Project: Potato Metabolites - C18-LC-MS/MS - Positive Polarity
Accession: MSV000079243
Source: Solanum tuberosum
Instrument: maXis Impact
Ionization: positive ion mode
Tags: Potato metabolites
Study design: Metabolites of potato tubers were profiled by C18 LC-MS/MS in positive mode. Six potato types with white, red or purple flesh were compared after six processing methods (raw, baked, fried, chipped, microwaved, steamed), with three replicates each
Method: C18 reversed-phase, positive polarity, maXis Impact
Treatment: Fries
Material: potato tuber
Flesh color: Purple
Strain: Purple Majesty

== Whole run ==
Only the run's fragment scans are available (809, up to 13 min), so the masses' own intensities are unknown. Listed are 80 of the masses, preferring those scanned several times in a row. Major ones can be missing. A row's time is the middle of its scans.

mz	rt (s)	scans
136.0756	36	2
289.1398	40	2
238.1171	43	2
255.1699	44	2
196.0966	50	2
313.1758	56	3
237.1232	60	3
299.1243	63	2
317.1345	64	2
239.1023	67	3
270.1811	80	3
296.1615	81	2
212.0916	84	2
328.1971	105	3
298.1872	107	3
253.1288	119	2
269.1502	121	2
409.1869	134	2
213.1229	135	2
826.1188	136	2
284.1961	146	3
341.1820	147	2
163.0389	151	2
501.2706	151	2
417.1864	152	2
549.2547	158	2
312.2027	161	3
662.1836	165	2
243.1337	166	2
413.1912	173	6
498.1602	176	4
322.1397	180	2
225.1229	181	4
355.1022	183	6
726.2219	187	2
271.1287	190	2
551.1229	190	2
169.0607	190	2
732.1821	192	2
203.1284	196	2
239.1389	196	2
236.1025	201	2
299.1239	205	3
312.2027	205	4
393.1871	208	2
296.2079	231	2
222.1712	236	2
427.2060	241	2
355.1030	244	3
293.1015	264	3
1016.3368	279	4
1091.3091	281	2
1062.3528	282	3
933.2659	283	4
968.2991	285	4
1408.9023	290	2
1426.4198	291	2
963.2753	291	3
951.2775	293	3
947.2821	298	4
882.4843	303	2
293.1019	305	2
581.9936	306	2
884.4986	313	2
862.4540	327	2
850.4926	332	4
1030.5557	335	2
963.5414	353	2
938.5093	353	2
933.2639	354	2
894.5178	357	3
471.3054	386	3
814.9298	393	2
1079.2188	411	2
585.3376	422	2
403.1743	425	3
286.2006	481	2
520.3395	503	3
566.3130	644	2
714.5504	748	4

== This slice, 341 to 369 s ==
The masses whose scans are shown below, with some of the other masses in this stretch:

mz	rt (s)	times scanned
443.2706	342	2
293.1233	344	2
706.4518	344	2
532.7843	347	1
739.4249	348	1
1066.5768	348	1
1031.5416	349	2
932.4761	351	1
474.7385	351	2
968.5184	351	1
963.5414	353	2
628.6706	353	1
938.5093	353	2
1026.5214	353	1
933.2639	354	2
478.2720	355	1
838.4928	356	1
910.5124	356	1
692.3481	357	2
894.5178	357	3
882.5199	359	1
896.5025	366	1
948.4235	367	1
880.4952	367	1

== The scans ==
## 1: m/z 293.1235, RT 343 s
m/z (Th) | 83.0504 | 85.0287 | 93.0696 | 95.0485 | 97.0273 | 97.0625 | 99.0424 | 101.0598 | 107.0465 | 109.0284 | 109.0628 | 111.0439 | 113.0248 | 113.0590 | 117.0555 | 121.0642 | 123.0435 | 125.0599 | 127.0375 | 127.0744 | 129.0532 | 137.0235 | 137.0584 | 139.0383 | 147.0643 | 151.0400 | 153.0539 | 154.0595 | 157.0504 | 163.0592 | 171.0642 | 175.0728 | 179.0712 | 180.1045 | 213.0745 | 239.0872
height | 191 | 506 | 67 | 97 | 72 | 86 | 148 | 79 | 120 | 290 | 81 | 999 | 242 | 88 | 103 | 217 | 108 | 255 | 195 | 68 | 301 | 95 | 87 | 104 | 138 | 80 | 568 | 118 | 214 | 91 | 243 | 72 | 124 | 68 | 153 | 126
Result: Composition C12H21O8+; not identified further. Confidence 1.00.
Annotated peaks:
- 213.0745 C10H13O5+
- 171.0642 C8H11O4+
- 163.0592 C6H11O5+
- 153.0539 C8H9O3+
- 147.0643 C6H11O4+
- 139.0383 C7H7O3+
- 137.0584 C8H9O2+
- 137.0235 C7H5O3+
- 127.0744 C7H11O2+
- 125.0599 C7H9O2+
- 123.0435 C7H7O2+
- 121.0642 C8H9O+
- 113.0590 C6H9O2+
- 111.0439 C6H7O2+
- 109.0284 C6H5O2+
- 101.0598 C5H9O2+
- 97.0273 C5H5O2+
- 95.0485 C6H7O+
- 93.0696 C7H9+
- 85.0287 C4H5O2+

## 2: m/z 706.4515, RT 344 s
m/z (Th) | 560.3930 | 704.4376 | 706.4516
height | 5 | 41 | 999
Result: Tentative composition C39H64NO10+.

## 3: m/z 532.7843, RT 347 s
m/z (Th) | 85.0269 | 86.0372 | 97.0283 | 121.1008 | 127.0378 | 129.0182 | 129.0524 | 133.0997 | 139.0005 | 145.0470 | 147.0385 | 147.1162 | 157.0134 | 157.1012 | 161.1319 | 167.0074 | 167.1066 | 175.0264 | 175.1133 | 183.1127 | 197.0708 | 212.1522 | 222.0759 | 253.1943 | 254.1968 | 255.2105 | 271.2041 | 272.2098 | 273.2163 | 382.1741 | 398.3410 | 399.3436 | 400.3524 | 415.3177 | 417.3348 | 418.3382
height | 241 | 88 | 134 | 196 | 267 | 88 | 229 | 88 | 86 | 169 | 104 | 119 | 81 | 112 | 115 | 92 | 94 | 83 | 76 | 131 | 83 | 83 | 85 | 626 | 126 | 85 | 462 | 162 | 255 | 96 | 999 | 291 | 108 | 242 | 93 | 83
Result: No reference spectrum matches. No confident formula. By mass alone: 161.1319 C12H17+, 157.1012 C12H13+, 147.1162 C11H15+, 129.0182 C5H5O4+, 121.1008 C9H13+, 97.0283 C5H5O2+.

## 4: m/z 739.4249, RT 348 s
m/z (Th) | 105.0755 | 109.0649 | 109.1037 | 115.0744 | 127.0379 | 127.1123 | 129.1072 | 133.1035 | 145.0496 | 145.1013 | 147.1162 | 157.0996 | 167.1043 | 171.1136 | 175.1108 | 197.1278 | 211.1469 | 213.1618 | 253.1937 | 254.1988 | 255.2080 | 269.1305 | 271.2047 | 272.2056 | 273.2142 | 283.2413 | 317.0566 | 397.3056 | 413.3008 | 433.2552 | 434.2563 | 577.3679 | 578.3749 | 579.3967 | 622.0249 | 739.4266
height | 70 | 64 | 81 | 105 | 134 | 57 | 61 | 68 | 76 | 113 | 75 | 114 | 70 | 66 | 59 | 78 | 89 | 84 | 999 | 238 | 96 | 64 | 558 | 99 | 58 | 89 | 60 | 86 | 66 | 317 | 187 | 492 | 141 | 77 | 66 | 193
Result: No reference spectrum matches. No confident formula. By mass alone: 147.1162 C11H15+, 145.1013 C11H13+, 109.0649 C7H9O+.

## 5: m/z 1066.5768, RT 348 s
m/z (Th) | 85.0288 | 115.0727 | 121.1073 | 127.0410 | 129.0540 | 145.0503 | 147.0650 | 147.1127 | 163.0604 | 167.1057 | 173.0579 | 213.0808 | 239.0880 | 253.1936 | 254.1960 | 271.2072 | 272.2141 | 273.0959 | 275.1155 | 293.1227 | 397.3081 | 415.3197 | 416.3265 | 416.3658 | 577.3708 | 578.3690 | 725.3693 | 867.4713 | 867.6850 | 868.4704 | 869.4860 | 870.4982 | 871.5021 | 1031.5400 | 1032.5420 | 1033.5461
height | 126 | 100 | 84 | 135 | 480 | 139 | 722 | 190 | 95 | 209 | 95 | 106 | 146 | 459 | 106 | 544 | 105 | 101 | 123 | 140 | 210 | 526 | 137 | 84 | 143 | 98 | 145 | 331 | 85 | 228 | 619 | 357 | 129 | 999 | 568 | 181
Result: Composition C51H88NO22+; not identified further. Confidence 1.00. Class: Steroids and steroid derivatives.
Annotated peaks:
- 1031.5400 C51H83O21+ (H2O + NH3 lost)
- 870.4982 C48H72NO13+
- 869.4860 C45H73O16+
- 868.4704 C37H74NO21+
- 725.3693 C37H57O14+
- 416.3265 C27H44O3+•
- 415.3197 C27H43O3+
- 397.3081 C27H41O2+
- 293.1227 C12H21O8+
- 275.1155 C15H17NO4+•
- 273.0959 C12H17O7+
- 272.2141 C19H28O+•
- 253.1936 C19H25+
- 167.1057 C10H15O2+
- 163.0604 C6H11O5+
- 147.0650 C6H11O4+
- 129.0540 C6H9O3+
- 85.0288 C4H5O2+

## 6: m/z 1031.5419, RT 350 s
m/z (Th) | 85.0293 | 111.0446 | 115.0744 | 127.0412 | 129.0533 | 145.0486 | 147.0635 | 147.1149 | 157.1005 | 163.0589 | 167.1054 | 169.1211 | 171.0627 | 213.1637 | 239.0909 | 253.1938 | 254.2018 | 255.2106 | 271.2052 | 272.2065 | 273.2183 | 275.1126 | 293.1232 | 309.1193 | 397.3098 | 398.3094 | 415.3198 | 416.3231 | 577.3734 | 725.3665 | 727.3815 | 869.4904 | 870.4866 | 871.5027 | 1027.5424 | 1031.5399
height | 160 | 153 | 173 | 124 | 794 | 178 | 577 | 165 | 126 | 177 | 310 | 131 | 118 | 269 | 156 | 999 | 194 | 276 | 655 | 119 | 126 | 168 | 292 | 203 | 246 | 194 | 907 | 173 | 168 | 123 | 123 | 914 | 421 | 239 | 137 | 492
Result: Composition C51H83O21+; not identified further. Confidence 1.00. Class: Steroids and steroid derivatives.
Annotated peaks:
- 1031.5399 C51H83O21+ (precursor)
- 871.5027 C45H75O16+
- 577.3734 C33H53O8+
- 415.3198 C27H43O3+
- 397.3098 C27H41O2+
- 293.1232 C12H21O8+
- 275.1126 C12H19O7+
- 271.2052 C19H27O+
- 255.2106 C19H27+
- 254.2018 C19H26+•
- 253.1938 C19H25+
- 239.0909 C12H15O5+
- 213.1637 C16H21+
- 169.1211 C10H17O2+
- 167.1054 C10H15O2+
- 163.0589 C6H11O5+
- 157.1005 C12H13+
- 145.0486 C6H9O4+
- 129.0533 C6H9O3+
- 115.0744 C6H11O2+
- 111.0446 C6H7O2+

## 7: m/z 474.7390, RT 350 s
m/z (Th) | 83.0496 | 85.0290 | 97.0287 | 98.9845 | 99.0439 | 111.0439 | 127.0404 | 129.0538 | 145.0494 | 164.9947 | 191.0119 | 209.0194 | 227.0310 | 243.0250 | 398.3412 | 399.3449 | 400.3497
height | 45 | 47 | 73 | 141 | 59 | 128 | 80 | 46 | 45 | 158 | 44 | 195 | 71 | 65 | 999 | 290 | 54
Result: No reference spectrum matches. No confident formula. By mass alone: 111.0439 C6H7O2+, 99.0439 C5H7O2+, 97.0287 C5H5O2+.

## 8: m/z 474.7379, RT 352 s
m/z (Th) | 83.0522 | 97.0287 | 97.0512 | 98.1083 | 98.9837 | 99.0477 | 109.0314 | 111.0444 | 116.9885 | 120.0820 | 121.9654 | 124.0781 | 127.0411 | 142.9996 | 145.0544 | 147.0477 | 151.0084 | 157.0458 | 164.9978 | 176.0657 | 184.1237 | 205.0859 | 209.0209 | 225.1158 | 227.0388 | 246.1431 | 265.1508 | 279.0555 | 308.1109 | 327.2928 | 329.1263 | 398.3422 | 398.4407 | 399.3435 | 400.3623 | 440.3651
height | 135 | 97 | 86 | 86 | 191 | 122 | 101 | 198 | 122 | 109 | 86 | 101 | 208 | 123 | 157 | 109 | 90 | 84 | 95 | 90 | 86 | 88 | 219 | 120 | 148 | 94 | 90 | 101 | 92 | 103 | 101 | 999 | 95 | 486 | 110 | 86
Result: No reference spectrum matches. No confident formula. By mass alone: 111.0444 C6H7O2+, 97.0287 C5H5O2+.

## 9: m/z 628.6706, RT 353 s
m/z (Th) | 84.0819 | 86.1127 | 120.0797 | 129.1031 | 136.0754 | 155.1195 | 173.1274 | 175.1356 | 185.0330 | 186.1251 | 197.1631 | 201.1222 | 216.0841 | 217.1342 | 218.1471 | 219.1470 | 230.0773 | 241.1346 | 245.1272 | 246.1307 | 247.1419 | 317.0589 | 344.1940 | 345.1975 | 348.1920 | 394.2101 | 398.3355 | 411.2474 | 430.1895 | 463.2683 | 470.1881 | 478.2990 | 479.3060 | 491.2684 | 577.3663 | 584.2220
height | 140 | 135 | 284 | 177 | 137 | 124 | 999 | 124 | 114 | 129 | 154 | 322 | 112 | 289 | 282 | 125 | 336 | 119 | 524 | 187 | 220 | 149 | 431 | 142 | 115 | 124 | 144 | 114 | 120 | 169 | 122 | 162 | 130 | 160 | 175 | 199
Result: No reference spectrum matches. No confident formula. By mass alone: 136.0754 C8H10NO+, 120.0797 C8H10N+.

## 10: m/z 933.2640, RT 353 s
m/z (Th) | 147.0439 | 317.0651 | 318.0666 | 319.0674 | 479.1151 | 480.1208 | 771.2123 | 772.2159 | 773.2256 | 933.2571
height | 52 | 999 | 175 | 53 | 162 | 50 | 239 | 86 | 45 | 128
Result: Tentative: Petunidin-3-coumaroyl rutinoside-5-glucoside (C43H49O23, [M]+), COc1cc(-c2[o+]c3cc(O)cc(OC4OC(CO)C(O)C(O)C4O)c3cc2OC2OC(COC3OC(C)C(OC(=O)C=Cc4ccc(O)cc4)C(O)C3O)C(O)C(O)C2O)cc(O)c1O, or a close isomer. Class: Phenylpropanoids and polyketides > Flavonoids.
Annotated peaks:
- 933.2571 C43H49O23+ (precursor)
- 771.2123 C37H39O18+
- 479.1151 C22H23O12+
- 317.0651 C16H13O7+

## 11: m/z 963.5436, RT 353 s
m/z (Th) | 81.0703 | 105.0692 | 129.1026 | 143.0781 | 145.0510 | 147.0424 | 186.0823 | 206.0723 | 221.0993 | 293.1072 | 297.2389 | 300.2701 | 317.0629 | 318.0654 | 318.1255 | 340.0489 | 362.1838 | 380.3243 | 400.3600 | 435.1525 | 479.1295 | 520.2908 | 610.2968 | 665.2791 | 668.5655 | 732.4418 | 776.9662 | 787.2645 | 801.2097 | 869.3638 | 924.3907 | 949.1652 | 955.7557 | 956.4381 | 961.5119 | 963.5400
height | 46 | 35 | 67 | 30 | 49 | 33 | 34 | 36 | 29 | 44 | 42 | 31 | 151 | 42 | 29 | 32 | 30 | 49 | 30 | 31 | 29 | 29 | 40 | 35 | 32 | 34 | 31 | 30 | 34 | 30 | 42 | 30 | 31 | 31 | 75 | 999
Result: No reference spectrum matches. No confident formula. By mass alone: 129.1026 C6H13N2O+, 105.0692 C8H9+, 81.0703 C6H9+.

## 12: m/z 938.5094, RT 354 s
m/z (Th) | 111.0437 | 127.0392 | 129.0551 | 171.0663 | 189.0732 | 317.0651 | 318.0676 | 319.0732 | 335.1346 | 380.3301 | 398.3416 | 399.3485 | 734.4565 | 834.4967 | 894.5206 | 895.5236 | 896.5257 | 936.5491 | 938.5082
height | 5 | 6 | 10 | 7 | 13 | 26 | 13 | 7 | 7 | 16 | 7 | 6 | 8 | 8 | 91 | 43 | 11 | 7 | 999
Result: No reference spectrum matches. No confident formula. Precursor loses CO2 to 894.5206. By mass alone: 127.0392 C6H7O3+, 111.0437 C6H7O2+.

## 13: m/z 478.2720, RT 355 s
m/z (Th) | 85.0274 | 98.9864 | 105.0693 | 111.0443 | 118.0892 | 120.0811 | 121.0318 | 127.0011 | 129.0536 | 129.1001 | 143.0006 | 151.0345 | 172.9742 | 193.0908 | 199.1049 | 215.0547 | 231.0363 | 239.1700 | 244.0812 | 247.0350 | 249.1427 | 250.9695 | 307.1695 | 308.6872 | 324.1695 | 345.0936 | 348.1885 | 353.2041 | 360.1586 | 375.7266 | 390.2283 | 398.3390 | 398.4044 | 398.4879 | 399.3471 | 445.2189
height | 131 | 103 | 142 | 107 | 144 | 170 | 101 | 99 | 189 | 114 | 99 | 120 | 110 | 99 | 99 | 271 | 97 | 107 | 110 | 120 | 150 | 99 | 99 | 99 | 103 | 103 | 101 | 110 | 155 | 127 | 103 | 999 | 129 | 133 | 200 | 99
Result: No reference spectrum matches. No confident formula. By mass alone: 120.0811 C8H10N+, 111.0443 C6H7O2+, 105.0693 C8H9+.

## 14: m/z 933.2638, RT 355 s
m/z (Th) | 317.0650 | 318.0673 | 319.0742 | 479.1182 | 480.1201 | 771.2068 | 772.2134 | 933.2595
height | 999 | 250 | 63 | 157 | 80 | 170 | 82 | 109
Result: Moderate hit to Petunidin-3-coumaroyl rutinoside-5-glucoside, COc1cc(-c2[o+]c3cc(O)cc(OC4OC(CO)C(O)C(O)C4O)c3cc2OC2OC(COC3OC(C)C(OC(=O)C=Cc4ccc(O)cc4)C(O)C3O)C(O)C(O)C2O)cc(O)c1O; C43H49O23 as [M]+. The formula is firmer than the structure. (Flavonoids).
Annotated peaks:
- 933.2595 C43H49O23+ (precursor)
- 479.1182 C22H23O12+
- 317.0650 C16H13O7+

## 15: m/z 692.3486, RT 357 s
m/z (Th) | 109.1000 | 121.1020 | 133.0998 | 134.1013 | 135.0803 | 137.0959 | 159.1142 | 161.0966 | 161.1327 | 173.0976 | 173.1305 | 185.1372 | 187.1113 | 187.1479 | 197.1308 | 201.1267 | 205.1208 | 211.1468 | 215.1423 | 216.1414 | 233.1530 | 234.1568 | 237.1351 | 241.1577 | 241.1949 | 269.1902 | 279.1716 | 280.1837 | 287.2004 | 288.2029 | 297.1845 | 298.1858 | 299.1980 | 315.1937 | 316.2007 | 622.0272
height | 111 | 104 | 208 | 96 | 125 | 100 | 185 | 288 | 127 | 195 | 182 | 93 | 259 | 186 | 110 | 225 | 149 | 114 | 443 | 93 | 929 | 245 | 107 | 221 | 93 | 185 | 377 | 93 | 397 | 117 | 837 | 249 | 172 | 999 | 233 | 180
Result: Ion C32H54NO15+, likely [M+NH4]+ of C32H50O15; structure open. Confidence 0.95. Class: Prenol lipids.
Annotated peaks:
- 315.1937 C20H27O3+
- 297.1845 C20H25O2+
- 287.2004 C19H27O2+
- 269.1902 C19H25O+
- 241.1949 C18H25+
- 241.1577 C17H21O+
- 237.1351 C13H19NO3+•
- 233.1530 C15H21O2+
- 215.1423 C15H19O+
- 211.1468 C16H19+
- 205.1208 C13H17O2+
- 201.1267 C14H17O+
- 187.1479 C14H19+
- 187.1113 C13H15O+
- 161.1327 C12H17+
- 161.0966 C11H13O+
- 137.0959 C9H13O+
- 135.0803 C9H11O+
- 109.1000 C8H13+

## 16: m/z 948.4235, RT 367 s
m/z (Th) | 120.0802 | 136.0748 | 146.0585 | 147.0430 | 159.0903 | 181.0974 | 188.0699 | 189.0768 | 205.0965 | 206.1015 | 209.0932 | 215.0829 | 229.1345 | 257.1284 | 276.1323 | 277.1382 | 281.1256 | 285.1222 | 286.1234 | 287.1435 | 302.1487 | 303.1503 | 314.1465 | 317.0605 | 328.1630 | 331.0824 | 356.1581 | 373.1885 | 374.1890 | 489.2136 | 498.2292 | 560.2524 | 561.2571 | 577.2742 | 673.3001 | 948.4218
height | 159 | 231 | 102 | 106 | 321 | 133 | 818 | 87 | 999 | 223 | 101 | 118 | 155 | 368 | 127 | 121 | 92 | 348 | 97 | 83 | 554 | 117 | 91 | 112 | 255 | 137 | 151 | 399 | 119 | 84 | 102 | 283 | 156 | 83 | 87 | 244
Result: Tentative composition C49H58N9O11+. Confidence 0.72.
Annotated peaks:
- 948.4218 C49H58N9O11+ (precursor)
- 328.1630 C14H18N9O+
- 302.1487 C16H20N3O3+
- 285.1222 C16H17N2O3+
- 281.1256 C13H13N8+
- 277.1382 C11H21N2O6+
- 257.1284 C15H17N2O2+
- 209.0932 C13H11N3+•
- 205.0965 C11H13N2O2+
- 189.0768 C9H9N4O+
- 188.0699 C11H10NO2+
- 181.0974 C9H13N2O2+
- 159.0903 C10H11N2+
- 147.0430 C9H7O2+
- 146.0585 C7H6N4+•
- 136.0748 C8H10NO+
- 120.0802 C8H10N+

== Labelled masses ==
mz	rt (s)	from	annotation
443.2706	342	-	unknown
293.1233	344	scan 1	C12H21O8+
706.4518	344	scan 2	tentatively C39H64NO10+
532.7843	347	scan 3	unknown
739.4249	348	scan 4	unknown
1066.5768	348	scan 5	C51H88NO22+
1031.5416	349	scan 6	C51H83O21+
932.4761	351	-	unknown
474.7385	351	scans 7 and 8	unknown
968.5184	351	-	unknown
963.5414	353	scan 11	unknown
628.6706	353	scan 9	unknown
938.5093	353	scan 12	unknown
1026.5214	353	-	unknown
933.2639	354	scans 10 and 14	tentatively Petunidin-3-coumaroyl rutinoside-5-glucoside or an isomer, C43H49O23 [M]+
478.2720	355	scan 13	unknown
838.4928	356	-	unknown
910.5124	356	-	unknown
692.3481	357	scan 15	probably C32H50O15 [M+NH4]+
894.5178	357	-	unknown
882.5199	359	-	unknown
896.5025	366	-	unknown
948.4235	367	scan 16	tentatively C49H58N9O11+
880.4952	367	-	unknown